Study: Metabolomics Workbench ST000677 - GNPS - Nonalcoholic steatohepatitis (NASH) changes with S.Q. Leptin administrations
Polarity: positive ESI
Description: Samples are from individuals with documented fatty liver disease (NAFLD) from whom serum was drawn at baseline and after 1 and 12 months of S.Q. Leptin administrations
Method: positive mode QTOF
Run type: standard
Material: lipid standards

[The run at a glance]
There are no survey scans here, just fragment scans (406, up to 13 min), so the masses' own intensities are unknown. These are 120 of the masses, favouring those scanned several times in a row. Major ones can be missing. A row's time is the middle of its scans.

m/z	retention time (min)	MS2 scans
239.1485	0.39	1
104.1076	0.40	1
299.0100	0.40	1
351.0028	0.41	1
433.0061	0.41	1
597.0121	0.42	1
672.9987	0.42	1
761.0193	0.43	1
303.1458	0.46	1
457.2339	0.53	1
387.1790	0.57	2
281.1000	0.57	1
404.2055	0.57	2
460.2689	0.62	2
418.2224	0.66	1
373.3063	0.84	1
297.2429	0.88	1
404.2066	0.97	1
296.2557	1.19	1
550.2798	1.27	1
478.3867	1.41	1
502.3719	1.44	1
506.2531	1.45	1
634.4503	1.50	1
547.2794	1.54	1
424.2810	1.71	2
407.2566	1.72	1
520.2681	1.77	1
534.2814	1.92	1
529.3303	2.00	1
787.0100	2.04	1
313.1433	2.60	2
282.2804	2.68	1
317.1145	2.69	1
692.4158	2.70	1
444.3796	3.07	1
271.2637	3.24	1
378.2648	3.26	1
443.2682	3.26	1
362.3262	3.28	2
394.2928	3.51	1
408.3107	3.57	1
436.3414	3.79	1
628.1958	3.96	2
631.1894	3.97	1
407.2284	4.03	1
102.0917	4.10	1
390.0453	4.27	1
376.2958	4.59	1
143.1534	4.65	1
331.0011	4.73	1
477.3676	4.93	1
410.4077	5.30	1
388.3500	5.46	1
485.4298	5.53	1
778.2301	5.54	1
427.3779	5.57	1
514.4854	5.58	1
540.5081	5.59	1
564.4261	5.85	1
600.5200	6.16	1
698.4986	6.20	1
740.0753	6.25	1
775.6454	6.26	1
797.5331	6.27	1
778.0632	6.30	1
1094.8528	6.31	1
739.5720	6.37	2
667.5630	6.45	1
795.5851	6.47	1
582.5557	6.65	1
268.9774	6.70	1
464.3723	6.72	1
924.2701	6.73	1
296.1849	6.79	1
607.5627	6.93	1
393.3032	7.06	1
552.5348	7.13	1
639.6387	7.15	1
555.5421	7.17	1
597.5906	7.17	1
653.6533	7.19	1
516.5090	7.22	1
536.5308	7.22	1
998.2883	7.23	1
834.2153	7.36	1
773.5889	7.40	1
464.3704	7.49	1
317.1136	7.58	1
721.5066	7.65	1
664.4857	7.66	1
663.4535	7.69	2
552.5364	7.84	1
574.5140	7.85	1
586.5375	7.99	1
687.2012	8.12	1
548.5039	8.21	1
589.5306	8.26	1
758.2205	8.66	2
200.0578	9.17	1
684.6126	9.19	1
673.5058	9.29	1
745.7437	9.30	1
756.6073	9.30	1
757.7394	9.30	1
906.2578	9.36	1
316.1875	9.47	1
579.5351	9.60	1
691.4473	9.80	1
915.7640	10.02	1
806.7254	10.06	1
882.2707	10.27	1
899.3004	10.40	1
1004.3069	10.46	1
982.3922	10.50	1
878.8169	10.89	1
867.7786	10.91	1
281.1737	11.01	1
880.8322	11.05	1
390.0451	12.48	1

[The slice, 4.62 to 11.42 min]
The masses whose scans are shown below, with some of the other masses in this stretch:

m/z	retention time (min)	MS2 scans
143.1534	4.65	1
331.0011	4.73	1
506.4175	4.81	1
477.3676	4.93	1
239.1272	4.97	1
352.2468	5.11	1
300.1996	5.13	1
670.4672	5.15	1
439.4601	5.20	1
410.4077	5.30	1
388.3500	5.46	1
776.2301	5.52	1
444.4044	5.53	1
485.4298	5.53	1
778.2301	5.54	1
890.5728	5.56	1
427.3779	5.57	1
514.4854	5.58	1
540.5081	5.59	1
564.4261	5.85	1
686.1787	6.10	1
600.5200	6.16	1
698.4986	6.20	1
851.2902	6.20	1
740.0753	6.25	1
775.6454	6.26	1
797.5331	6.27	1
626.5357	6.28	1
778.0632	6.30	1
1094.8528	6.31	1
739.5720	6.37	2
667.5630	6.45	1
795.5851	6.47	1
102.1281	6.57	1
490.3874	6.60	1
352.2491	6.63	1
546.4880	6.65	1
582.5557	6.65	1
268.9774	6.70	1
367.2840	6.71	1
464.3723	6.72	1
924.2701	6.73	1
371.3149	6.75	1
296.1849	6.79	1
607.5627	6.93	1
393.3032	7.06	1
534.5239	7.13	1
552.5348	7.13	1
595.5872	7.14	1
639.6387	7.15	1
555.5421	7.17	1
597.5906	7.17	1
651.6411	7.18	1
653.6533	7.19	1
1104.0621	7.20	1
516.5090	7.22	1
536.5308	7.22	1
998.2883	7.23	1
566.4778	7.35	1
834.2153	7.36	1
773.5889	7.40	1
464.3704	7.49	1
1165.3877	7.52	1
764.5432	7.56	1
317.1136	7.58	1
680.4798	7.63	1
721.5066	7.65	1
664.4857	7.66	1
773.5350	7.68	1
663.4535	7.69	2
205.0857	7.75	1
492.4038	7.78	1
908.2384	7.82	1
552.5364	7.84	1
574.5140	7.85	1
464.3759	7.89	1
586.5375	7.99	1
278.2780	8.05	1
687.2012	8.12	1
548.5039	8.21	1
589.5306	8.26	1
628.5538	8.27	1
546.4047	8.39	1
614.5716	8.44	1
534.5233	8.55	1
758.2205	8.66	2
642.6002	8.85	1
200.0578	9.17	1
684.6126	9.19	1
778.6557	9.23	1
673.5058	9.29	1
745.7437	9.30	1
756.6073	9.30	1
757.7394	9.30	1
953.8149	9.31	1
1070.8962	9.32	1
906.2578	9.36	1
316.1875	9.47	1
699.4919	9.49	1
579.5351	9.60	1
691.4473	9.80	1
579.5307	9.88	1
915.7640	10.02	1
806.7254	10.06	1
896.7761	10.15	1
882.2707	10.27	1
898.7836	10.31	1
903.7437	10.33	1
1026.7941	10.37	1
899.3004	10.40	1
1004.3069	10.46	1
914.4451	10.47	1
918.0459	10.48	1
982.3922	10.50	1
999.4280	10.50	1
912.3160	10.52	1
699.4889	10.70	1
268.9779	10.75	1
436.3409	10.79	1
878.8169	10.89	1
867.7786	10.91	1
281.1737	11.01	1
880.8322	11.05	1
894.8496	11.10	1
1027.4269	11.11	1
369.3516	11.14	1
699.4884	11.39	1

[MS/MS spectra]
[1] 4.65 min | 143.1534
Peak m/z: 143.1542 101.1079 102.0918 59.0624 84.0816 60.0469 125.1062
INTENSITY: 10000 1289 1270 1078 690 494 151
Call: C8H19N2+; most likely C8H18N2 as [M+H]+. No structure assigned.

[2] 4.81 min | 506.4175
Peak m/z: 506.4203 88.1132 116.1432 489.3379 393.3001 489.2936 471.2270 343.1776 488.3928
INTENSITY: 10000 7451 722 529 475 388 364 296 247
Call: Small ions: 116.1432 C7H18N+, 88.1132 C5H14N+. Tentative formulas, best first: C31H56NO4+ 0.14.

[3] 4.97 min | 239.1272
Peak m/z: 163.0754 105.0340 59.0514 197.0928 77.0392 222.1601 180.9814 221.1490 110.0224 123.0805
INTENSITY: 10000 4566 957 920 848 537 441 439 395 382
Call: C13H19O4+; most likely C13H18O4 as [M+H]+. No structure assigned. Confidence 0.94. Likely class: Benzene and substituted derivatives.
Peak formulas, by exact mass: 77.0392 = C6H5+ (loss of C7H14O4); 105.0340 = C7H5O+ (loss of C6H14O3); 163.0754 = C10H11O2+ (loss of C3H8O2)

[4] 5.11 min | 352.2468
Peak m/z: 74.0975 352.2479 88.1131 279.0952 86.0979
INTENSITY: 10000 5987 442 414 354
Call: Ion formula C20H34NO4+; adduct and structure open. Confidence 0.95.
Peak formulas, by exact mass: 74.0975 = C4H12N+; 88.1131 = C5H14N+; 352.2479 = C20H34NO4+ (precursor)

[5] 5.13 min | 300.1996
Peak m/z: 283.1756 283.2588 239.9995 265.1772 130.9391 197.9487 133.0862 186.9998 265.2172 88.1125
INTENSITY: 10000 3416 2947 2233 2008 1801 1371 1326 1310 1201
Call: Small ions: 88.1125 C5H14N+.

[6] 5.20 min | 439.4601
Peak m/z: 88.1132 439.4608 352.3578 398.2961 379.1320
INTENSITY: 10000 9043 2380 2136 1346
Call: C28H59N2O+; most likely C28H59N2O as [M]+. No structure assigned. Confidence 0.74.
Peak formulas, by exact mass: 88.1132 = C5H14N+; 352.3578 = C23H46NO+ (loss of C5H13N); 439.4608 = C28H59N2O+ (precursor)

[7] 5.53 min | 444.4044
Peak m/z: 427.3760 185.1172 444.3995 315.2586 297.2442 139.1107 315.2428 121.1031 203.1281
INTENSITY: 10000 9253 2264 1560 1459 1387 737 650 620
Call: C26H54NO4+; most likely C26H50O4 as [M+NH4]+. No structure assigned. Confidence 1.00. Likely class: Fatty Acyls.
Peak formulas, by exact mass: 139.1107 = C9H15O+; 185.1172 = C10H17O3+; 203.1281 = C10H19O4+; 427.3760 = C26H51O4+ (loss of NH3); 444.3995 = C26H54NO4+ (precursor)

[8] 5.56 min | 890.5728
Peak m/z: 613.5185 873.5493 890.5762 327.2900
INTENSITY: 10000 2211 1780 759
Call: C46H85NO13P+; most likely C46H81O13P as [M+NH4]+. No structure assigned. Confidence 0.99.
Peak formulas, by exact mass: 327.2900 = C20H39O3+; 613.5185 = C40H69O4+; 873.5493 = C46H82O13P+ (loss of NH3); 890.5762 = C46H85NO13P+ (precursor)

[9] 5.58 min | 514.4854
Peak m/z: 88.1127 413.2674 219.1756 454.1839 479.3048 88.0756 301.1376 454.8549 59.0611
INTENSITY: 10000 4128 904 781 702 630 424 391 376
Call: Small ions: 88.1127 C5H14N+, 88.0756 C4H10NO+.

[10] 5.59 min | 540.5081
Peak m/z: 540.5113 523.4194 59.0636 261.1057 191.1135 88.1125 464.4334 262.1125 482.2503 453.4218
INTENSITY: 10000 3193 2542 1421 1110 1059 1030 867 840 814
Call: Small ions: 88.1125 C5H14N+.

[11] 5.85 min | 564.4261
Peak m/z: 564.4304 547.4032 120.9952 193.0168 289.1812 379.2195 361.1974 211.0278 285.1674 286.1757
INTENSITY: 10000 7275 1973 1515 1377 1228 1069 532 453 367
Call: Tentatively Propanoic acid, 3,3'-sulfonylbis-, didodecyl ester, CCCCCCCCCCCCOC(=O)CCS(=O)(=O)CCC(=O)OCCCCCCCCCCCC or a related isomer (C30H58O6S, [M+NH4]+). Confidence 0.61.
Peak formulas, by exact mass: 120.9952 = C3H5O3S+; 193.0168 = C6H9O5S+; 211.0278 = C6H11O6S+; 547.4032 = C30H59O6S+ (loss of NH3); 564.4304 = C30H62NO6S+ (precursor)

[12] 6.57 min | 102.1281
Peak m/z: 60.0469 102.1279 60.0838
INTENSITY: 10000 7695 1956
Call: Tentative composition C6H16N+. Some main peaks are unassigned, so the spectrum may be mixed.

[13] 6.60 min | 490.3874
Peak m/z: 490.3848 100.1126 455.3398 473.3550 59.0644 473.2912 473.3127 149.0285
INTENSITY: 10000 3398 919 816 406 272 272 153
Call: C30H52NO4+; most likely C30H51NO4 as [M+H]+. No structure assigned. A better scan would help confirm this. Confidence 0.75.
Peak formulas, by exact mass: 100.1126 = C6H14N+; 490.3848 = C30H52NO4+ (precursor)

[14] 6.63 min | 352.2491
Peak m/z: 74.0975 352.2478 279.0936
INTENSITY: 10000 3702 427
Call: Ion formula C20H34NO4+; adduct and structure open. Confidence 0.97.
Peak formulas, by exact mass: 74.0975 = C4H12N+; 352.2478 = C20H34NO4+ (precursor)

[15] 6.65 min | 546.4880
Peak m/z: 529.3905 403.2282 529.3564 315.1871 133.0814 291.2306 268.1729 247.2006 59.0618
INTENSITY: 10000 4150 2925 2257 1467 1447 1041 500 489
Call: Tentative composition C33H65NNaO3+. Another ion of the same compound would help confirm this.

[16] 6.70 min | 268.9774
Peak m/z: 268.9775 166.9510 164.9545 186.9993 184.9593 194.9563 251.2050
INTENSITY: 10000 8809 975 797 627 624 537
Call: Reads as inorganic or metal-containing ion. Confidence 0.80.

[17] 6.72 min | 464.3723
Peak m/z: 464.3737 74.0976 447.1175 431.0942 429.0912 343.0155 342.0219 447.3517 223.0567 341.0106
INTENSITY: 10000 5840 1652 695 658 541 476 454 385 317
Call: Tentative composition C28H50NO4+. Confidence 0.75. Likely class: Steroids and steroid derivatives. A better scan would help confirm this.
Peak formulas, by exact mass: 74.0976 = C4H12N+; 464.3737 = C28H50NO4+ (precursor)

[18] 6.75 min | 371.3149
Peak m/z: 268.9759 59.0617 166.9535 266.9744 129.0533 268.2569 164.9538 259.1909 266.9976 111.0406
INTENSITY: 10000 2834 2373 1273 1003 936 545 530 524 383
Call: Tentative composition C22H43O4+. This spectrum alone may not be enough to confirm it. Some main peaks are unassigned, so the spectrum may be mixed.

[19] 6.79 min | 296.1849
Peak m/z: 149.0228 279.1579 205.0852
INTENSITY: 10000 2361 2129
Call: [M+NH4]+ of C16H22O4; probably Dibutyl phthalate, CCCCOC(=O)c1ccccc1C(=O)OCCCC or a near isomer. Confidence 0.90. Likely class: Benzene and substituted derivatives.
Candidates for C16H22O4 [M+NH4]+, with the chance of each: 45% Dibutyl phthalate, CCCCOC(=O)c1ccccc1C(=O)OCCCC; 3% Diisobutyl phthalate, CC(C)COC(=O)c1ccccc1C(=O)OCC(C)C; 52% not listed
Peak formulas, by exact mass: 149.0228 = C8H5O3+; 279.1579 = C16H23O4+ (loss of NH3)

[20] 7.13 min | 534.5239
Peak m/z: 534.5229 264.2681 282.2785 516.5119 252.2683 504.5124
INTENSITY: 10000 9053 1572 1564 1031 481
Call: Ion formula C35H68NO2+; adduct and structure open. Confidence 1.00. Likely class: Sphingolipids.
Peak formulas, by exact mass: 252.2683 = C17H34N+; 264.2681 = C18H34N+; 282.2785 = C18H36NO+; 504.5124 = C34H66NO+ (loss of CH2O); 516.5119 = C35H66NO+ (loss of H2O); 534.5229 = C35H68NO2+ (precursor)

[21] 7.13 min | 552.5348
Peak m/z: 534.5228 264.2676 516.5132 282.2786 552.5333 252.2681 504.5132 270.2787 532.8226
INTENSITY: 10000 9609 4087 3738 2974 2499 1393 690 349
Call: Lipid: Cer 18:1;O2/17:0 (C35H69NO3, [M+H]+).
Peak formulas, by exact mass: 252.2681 = C17H34N+; 264.2676 = C18H34N+; 270.2787 = C17H36NO+; 282.2786 = C18H36NO+; 504.5132 = C34H66NO+ (loss of CH4O2); 516.5132 = C35H66NO+ (loss of 2 H2O); 534.5228 = C35H68NO2+ (loss of H2O); 552.5333 = C35H70NO3+ (precursor)

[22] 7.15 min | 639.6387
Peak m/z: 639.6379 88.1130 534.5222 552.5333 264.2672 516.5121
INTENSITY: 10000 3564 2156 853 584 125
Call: Small ions: 88.1130 C5H14N+. Tentative formulas, best first: C40H83N2O3+ 0.41.

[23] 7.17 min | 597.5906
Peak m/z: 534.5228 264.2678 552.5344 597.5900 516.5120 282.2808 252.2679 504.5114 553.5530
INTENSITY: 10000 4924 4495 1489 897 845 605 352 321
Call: Probably Cer 37:1;O2, C37H73NO3, as [M+NH4]+. Confidence 0.81.
Peak formulas, by exact mass: 252.2679 = C17H34N+; 264.2678 = C18H34N+; 282.2808 = C18H36NO+; 516.5120 = C35H66NO+; 534.5228 = C35H68NO2+; 552.5344 = C35H70NO3+ (loss of C2H7N); 597.5900 = C37H77N2O3+ (precursor)

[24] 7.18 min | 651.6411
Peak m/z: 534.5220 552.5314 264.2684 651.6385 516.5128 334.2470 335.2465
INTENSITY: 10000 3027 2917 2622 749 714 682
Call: Lipid Cer 41:2;O2 (C41H79NO3, [M+NH4]+); chains and positions are not fixed. Confidence 0.91.
Peak formulas, by exact mass: 264.2684 = C18H34N+; 534.5220 = C35H68NO2+ (loss of C6H15NO); 552.5314 = C35H70NO3+ (loss of C6H13N); 651.6385 = C41H83N2O3+ (precursor)

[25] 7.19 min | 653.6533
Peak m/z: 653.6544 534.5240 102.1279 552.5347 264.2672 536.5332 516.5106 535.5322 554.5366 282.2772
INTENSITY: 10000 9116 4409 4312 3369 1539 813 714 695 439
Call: Small ions: 102.1279 C6H16N+. Tentative formulas, best first: C41H85N2O3+ 0.11.

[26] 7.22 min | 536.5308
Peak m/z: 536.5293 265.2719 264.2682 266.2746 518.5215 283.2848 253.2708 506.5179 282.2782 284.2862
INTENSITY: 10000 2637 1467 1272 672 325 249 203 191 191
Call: Tentative composition C35H68NO2+. The selected precursor is its M+2 isotope peak.

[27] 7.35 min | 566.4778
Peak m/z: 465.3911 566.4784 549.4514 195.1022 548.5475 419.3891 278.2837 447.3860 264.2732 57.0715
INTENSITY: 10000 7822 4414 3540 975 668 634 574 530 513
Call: Formula only (level 4): C34H60O5, [M+NH4]+.
Peak formulas, by exact mass: 195.1022 = C11H15O3+; 278.2837 = C19H36N+; 419.3891 = C28H51O2+ (loss of C6H13NO3); 465.3911 = C29H53O4+ (loss of C5H11NO); 549.4514 = C34H61O5+ (loss of NH3); 566.4784 = C34H64NO5+ (precursor)

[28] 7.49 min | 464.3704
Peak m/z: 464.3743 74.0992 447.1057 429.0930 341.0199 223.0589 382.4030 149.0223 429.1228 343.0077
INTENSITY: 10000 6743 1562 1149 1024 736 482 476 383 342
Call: Tentative composition C28H50NO4+. A better scan would help confirm this.

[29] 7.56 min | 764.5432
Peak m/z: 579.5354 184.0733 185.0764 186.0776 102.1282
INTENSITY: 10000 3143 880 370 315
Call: [M+H]+ of PS 34:0, C40H78NO10P (rule-based lipid annotation).
Peak formulas, by exact mass: 579.5354 = C37H71O4+ (loss of C3H8NO6P)

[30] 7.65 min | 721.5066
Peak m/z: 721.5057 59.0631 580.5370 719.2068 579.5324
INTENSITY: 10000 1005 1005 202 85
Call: Tentative composition C44H70N2O4P+. Another ion of the same compound would help confirm this.

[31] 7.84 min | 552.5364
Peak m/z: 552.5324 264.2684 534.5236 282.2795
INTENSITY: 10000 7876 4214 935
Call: [M+H]+ of Cer 18:1;O2/17:0, C35H69NO3 (rule-based lipid annotation).
Peak formulas, by exact mass: 264.2684 = C18H34N+; 282.2795 = C18H36NO+; 534.5236 = C35H68NO2+ (loss of H2O); 552.5324 = C35H70NO3+ (precursor)

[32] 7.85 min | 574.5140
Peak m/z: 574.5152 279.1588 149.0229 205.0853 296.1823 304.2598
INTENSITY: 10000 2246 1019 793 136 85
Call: Appears at about the same time as scan 31, and together they fit one molecule, C35H69NO3, as [M+H]+ there and [M+Na]+ here. So this ion is probably C35H69NNaO3+.

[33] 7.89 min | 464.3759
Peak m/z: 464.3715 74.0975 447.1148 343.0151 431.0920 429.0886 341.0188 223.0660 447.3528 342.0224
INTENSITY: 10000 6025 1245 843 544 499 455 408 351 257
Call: Tentative composition C28H50NO4+. Confidence 0.75. Likely class: Steroids and steroid derivatives. A better scan would help confirm this.
Peak formulas, by exact mass: 74.0975 = C4H12N+; 464.3715 = C28H50NO4+ (precursor)

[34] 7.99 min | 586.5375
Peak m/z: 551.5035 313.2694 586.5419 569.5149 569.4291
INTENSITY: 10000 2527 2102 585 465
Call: C35H72NO5+; most likely C35H68O5 as [M+NH4]+. No structure assigned. Confidence 0.98. Likely class: Glycerolipids.
Peak formulas, by exact mass: 551.5035 = C35H67O4+ (loss of H2O + NH3); 569.5149 = C35H69O5+ (loss of NH3); 586.5419 = C35H72NO5+ (precursor)

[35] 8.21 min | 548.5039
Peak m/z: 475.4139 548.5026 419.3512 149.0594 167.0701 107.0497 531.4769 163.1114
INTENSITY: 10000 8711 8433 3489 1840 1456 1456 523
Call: Ion formula C35H66NO3+; adduct and structure open. Confidence 1.00.
Peak formulas, by exact mass: 107.0497 = C7H7O+; 149.0594 = C9H9O2+; 163.1114 = C11H15O+; 167.0701 = C9H11O3+; 419.3512 = C27H47O3+ (loss of C8H19N); 475.4139 = C31H55O3+ (loss of C4H11N); 531.4769 = C35H63O3+ (loss of NH3); 548.5026 = C35H66NO3+ (precursor)

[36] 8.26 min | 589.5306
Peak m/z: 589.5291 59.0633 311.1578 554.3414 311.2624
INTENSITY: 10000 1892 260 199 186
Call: Ion formula C37H69N2O3+; adduct and structure open. Another ion of the same compound would help confirm this.

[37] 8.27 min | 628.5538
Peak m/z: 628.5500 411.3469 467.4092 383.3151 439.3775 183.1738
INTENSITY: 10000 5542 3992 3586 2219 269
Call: triacylglycerol; TG 34:0; C37H70O6; [M+NH4]+. Sum composition; the individual chains are not resolved.
Peak formulas, by exact mass: 183.1738 = C12H23O+; 383.3151 = C23H43O4+; 411.3469 = C25H47O4+; 439.3775 = C27H51O4+ (loss of C10H23NO2); 467.4092 = C29H55O4+ (loss of C8H19NO2); 628.5500 = C37H74NO6+ (precursor)

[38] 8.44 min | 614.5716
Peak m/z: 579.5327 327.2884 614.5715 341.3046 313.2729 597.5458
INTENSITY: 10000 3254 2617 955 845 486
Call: Fragments are those of a diacylglycerol. Mass fits DG 17:0_17:0, C37H72O5, as [M+NH4]+.
Peak formulas, by exact mass: 313.2729 = C19H37O3+; 327.2884 = C20H39O3+; 341.3046 = C21H41O3+; 579.5327 = C37H71O4+ (loss of H2O + NH3); 597.5458 = C37H73O5+ (loss of NH3); 614.5715 = C37H76NO5+ (precursor)

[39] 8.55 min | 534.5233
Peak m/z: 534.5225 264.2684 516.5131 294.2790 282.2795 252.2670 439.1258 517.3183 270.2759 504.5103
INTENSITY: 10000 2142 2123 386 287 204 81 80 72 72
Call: ceramide; Cer 18:1;O2/17:0; C35H69NO3; [M+H-H2O]+. Double-bond positions are not determined.
Peak formulas, by exact mass: 252.2670 = C17H34N+; 264.2684 = C18H34N+; 282.2795 = C18H36NO+; 294.2790 = C19H36NO+; 516.5131 = C35H66NO+ (loss of H2O); 534.5225 = C35H68NO2+ (precursor)

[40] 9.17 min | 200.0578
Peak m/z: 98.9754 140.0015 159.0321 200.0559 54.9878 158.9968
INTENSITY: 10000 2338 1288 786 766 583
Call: Probably not a sample metabolite as such: calcium adduct ion, CaC7H14NO3+. Confidence 0.58.

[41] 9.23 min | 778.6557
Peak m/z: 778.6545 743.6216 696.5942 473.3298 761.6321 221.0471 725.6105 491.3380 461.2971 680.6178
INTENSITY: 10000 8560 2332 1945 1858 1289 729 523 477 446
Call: Neutral losses: NH3 to 761.6321, H2O + NH3 to 743.6216.

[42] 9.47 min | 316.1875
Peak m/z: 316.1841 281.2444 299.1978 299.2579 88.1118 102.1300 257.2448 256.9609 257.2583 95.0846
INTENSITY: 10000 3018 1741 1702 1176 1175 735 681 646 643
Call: Small ions: 88.1118 C5H14N+.

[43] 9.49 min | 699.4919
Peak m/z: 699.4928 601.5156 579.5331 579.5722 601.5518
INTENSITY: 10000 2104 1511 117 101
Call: C37H73NaO8P+; most likely C37H73O8P as [M+Na]+. No structure assigned. Confidence 0.84. Likely class: Glycerophospholipids. A better scan would help confirm this.
Peak formulas, by exact mass: 579.5331 = C35H72NaO4+ (loss of C2HO4P); 601.5156 = C37H70NaO4+ (loss of H3PO4); 699.4928 = C37H73NaO8P+ (precursor)

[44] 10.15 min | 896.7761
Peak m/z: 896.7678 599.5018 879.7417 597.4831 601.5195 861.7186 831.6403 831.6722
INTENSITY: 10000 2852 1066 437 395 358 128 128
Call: Tentative composition C57H102NO6+.
Peak formulas, by exact mass: 597.4831 = C39H65O4+; 599.5018 = C39H67O4+; 601.5195 = C39H69O4+; 879.7417 = C57H99O6+ (loss of NH3); 896.7678 = C57H102NO6+ (precursor)

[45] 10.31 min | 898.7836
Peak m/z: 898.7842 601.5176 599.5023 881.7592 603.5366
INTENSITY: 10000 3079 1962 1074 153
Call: Lipid: TG 54:5 (C57H100O6, [M+NH4]+).
Peak formulas, by exact mass: 599.5023 = C39H67O4+; 601.5176 = C39H69O4+; 603.5366 = C39H71O4+; 881.7592 = C57H101O6+ (loss of NH3); 898.7842 = C57H104NO6+ (precursor)

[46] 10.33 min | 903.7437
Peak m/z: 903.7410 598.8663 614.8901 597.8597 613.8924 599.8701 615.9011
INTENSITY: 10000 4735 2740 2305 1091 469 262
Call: Elutes with scan 45, and together they fit one molecule, C57H100O6, as [M+NH4]+ there and [M+Na]+ here. That would make the ion C57H100NaO6+.

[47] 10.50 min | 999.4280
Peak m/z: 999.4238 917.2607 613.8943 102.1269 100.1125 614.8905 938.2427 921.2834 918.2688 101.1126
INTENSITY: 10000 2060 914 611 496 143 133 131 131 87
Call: Small ions: 102.1269 C6H16N+, 100.1125 C6H14N+.

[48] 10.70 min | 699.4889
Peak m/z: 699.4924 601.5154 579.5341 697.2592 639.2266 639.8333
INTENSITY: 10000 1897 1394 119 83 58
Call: C37H73NaO8P+; most likely C37H73O8P as [M+Na]+. No structure assigned. Confidence 0.82. Likely class: Glycerophospholipids. A better scan would help confirm this.
Peak formulas, by exact mass: 579.5341 = C35H72NaO4+ (loss of C2HO4P); 601.5154 = C37H70NaO4+ (loss of H3PO4); 699.4924 = C37H73NaO8P+ (precursor)

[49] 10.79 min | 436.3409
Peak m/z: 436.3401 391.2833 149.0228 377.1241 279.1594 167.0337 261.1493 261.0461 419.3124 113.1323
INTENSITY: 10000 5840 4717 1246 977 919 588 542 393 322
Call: C26H46NO4+; most likely C26H42O4 as [M+NH4]+. No structure assigned. Confidence 0.93.
Peak formulas, by exact mass: 113.1323 = C8H17+; 149.0228 = C8H5O3+; 167.0337 = C8H7O4+; 279.1594 = C16H23O4+ (loss of C10H23N); 391.2833 = C24H39O4+ (loss of C2H7N); 419.3124 = C26H43O4+ (loss of NH3); 436.3401 = C26H46NO4+ (precursor)

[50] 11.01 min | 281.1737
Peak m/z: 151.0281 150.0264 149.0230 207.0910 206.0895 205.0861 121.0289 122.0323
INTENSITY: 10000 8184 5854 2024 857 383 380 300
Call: Tentative composition C16H25O4+. This spectrum alone may not be enough to confirm it. Some main peaks are unassigned, so the spectrum may be mixed.

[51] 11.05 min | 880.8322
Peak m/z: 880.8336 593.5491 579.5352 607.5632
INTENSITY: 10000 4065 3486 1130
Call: C55H110NO6+; most likely C55H106O6 as [M+NH4]+. No structure assigned. Confidence 1.00. Likely class: Glycerolipids.
Peak formulas, by exact mass: 579.5352 = C37H71O4+; 593.5491 = C38H73O4+; 607.5632 = C39H75O4+; 880.8336 = C55H110NO6+ (precursor)

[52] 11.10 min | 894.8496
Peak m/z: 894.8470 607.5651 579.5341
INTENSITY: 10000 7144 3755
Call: C56H112NO6+; most likely C56H108O6 as [M+NH4]+. No structure assigned. Confidence 0.99.
Peak formulas, by exact mass: 579.5341 = C37H71O4+; 607.5651 = C39H75O4+; 894.8470 = C56H112NO6+ (precursor)

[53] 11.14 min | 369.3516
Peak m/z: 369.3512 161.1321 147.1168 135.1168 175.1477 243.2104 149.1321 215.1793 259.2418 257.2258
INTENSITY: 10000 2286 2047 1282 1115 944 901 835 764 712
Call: Ion formula C27H45+; adduct and structure open. Confidence 1.00.
Peak formulas, by exact mass: 135.1168 = C10H15+; 147.1168 = C11H15+; 149.1321 = C11H17+; 161.1321 = C12H17+; 175.1477 = C13H19+ (loss of C14H26); 215.1793 = C16H23+ (loss of C11H22); 243.2104 = C18H27+ (loss of C9H18); 257.2258 = C19H29+ (loss of C8H16); 259.2418 = C19H31+ (loss of C8H14); 369.3512 = C27H45+ (precursor)

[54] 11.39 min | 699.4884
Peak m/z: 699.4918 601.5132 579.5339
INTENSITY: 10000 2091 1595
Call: C37H73NaO8P+; most likely C37H73O8P as [M+Na]+. No structure assigned. Confidence 0.99. Likely class: Glycerophospholipids.
Peak formulas, by exact mass: 579.5339 = C35H72NaO4+ (loss of C2HO4P); 601.5132 = C37H70NaO4+ (loss of H3PO4); 699.4918 = C37H73NaO8P+ (precursor)

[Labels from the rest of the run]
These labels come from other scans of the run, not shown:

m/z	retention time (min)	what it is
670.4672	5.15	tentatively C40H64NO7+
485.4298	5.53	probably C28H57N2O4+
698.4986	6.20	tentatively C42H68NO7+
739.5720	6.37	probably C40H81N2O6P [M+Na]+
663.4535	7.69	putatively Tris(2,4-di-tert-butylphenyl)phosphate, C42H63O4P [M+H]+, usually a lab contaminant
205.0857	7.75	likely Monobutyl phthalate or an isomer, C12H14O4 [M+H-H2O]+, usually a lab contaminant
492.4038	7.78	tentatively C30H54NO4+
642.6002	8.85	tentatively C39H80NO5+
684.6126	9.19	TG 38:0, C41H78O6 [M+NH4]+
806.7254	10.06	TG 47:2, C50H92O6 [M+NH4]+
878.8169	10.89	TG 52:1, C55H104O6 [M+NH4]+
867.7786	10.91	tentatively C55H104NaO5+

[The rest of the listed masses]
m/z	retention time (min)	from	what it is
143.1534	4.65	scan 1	probably C8H18N2 [M+H]+
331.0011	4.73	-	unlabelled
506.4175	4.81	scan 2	unlabelled
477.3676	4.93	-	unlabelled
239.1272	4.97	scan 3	probably C13H18O4 [M+H]+
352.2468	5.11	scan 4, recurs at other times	C20H34NO4+ (perhaps background, or a peak's tail)
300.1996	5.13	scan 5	unlabelled
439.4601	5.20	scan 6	probably C28H59N2O [M]+
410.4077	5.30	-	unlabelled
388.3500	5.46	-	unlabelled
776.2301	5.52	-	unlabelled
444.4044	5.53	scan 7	probably C26H50O4 [M+NH4]+
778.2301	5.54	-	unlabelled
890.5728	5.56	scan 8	probably C46H81O13P [M+NH4]+
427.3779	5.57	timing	probably [M+H]+ of the molecule that gives 444.4044 (C26H50O4)
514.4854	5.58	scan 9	unlabelled
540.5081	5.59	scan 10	unlabelled
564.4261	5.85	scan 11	tentatively Propanoic acid, 3,3'-sulfonylbis-, didodecyl ester or an isomer, C30H58O6S [M+NH4]+, usually a lab contaminant
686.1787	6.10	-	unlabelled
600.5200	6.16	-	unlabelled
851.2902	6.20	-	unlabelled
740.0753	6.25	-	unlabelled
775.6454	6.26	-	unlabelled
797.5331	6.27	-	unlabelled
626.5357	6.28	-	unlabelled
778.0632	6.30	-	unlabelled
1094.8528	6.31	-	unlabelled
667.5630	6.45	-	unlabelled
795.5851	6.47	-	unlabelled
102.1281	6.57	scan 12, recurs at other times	tentatively C6H16N+ (the spectrum may be mixed) (perhaps background, or a peak's tail)
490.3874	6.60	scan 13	probably C30H51NO4 [M+H]+
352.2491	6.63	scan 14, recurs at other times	C20H34NO4+ (perhaps background, or a peak's tail)
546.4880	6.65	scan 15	tentatively C33H65NNaO3+
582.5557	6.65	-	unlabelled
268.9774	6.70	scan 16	probably an inorganic or metal-containing ion
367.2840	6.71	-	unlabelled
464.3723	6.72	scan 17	tentatively C28H50NO4+
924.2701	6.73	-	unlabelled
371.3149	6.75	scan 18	tentatively C22H43O4+ (the spectrum may be mixed)
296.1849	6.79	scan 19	likely Dibutyl phthalate or an isomer, C16H22O4 [M+NH4]+, usually a lab contaminant
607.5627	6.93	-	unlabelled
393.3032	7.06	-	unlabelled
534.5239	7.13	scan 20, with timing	probably [M+H-H2O]+ of the molecule that gives 552.5348 (Cer 18:1;O2/17:0)
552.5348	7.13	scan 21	Cer 18:1;O2/17:0, C35H69NO3 [M+H]+
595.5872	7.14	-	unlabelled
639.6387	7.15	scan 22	unlabelled
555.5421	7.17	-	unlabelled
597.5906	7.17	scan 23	likely Cer 37:1;O2, C37H73NO3 [M+NH4]+
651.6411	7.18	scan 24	Cer 41:2;O2, C41H79NO3 [M+NH4]+
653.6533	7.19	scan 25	unlabelled
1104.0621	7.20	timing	probably [2M+H]+ of the molecule that gives 552.5348 (Cer 18:1;O2/17:0)
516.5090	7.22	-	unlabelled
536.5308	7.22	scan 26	perhaps an isotope peak of C35H68NO2+
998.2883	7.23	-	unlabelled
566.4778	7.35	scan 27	probably C34H60O5 [M+NH4]+
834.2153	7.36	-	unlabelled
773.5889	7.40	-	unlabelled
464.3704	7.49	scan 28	tentatively C28H50NO4+
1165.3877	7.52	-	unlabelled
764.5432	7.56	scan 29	PS 34:0, C40H78NO10P [M+H]+
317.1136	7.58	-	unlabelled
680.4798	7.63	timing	probably [M+NH4]+ of the molecule that gives 663.4535 (putatively Tris(2,4-di-tert-butylphenyl)phosphate), usually a lab contaminant
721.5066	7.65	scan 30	tentatively C44H70N2O4P+
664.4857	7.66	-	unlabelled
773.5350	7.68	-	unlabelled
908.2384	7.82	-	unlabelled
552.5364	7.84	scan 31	Cer 18:1;O2/17:0, C35H69NO3 [M+H]+
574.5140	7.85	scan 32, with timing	probably [M+Na]+ of the molecule that gives 552.5364 (Cer 18:1;O2/17:0)
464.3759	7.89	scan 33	tentatively C28H50NO4+
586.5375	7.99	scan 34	probably C35H68O5 [M+NH4]+
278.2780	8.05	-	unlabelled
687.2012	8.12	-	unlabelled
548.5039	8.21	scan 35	C35H66NO3+
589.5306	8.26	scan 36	probably C37H69N2O3+
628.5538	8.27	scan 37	TG 34:0, C37H70O6 [M+NH4]+
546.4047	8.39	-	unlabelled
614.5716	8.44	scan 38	DG 17:0_17:0, C37H72O5 [M+NH4]+
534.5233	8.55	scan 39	Cer 18:1;O2/17:0, C35H69NO3 [M+H-H2O]+
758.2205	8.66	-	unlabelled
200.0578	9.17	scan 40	probably a calcium adduct ion
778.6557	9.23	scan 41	unlabelled
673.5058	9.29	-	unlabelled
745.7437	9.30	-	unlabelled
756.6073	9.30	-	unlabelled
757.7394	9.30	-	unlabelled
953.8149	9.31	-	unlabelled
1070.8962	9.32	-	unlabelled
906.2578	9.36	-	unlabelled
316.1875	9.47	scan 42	unlabelled
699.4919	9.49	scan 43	probably C37H73O8P [M+Na]+
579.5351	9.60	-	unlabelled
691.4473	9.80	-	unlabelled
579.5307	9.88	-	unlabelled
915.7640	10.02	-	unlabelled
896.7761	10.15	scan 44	tentatively C57H102NO6+
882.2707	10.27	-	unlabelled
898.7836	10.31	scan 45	TG 54:5, C57H100O6 [M+NH4]+
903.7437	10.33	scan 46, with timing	probably [M+Na]+ of the molecule that gives 898.7836 (TG 54:5)
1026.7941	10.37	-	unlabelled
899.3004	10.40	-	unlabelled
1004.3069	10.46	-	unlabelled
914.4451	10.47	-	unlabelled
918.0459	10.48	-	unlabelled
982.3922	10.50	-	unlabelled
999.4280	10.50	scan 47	unlabelled
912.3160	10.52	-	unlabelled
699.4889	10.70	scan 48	probably C37H73O8P [M+Na]+
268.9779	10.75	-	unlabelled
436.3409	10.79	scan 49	probably C26H42O4 [M+NH4]+
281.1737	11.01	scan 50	tentatively C16H25O4+ (the spectrum may be mixed)
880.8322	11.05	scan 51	probably C55H106O6 [M+NH4]+
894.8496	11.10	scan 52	probably C56H108O6 [M+NH4]+
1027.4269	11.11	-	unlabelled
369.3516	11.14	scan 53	C27H45+
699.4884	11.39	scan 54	probably C37H73O8P [M+Na]+

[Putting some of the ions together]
- At 5.53 min, 2 masses probably come from one molecule, C26H50O4: 444.4044 [M+NH4]+ and 427.3779 [M+H]+.
- At 7.13 min, 3 masses probably come from one molecule, Cer 18:1;O2/17:0 (C35H69NO3): 552.5348 [M+H]+, 534.5239 [M+H-H2O]+ and 1104.0621 [2M+H]+.
- At 7.69 min, 2 masses probably come from one molecule, putatively Tris(2,4-di-tert-butylphenyl)phosphate (C42H63O4P), usually a lab contaminant: 663.4535 [M+H]+ and 680.4798 [M+NH4]+.
- At 7.84 min, 2 masses probably come from one molecule, Cer 18:1;O2/17:0 (C35H69NO3): 552.5364 [M+H]+ and 574.5140 [M+Na]+.
- At 10.31 min, 2 masses probably come from one molecule, TG 54:5 (C57H100O6): 898.7836 [M+NH4]+ and 903.7437 [M+Na]+.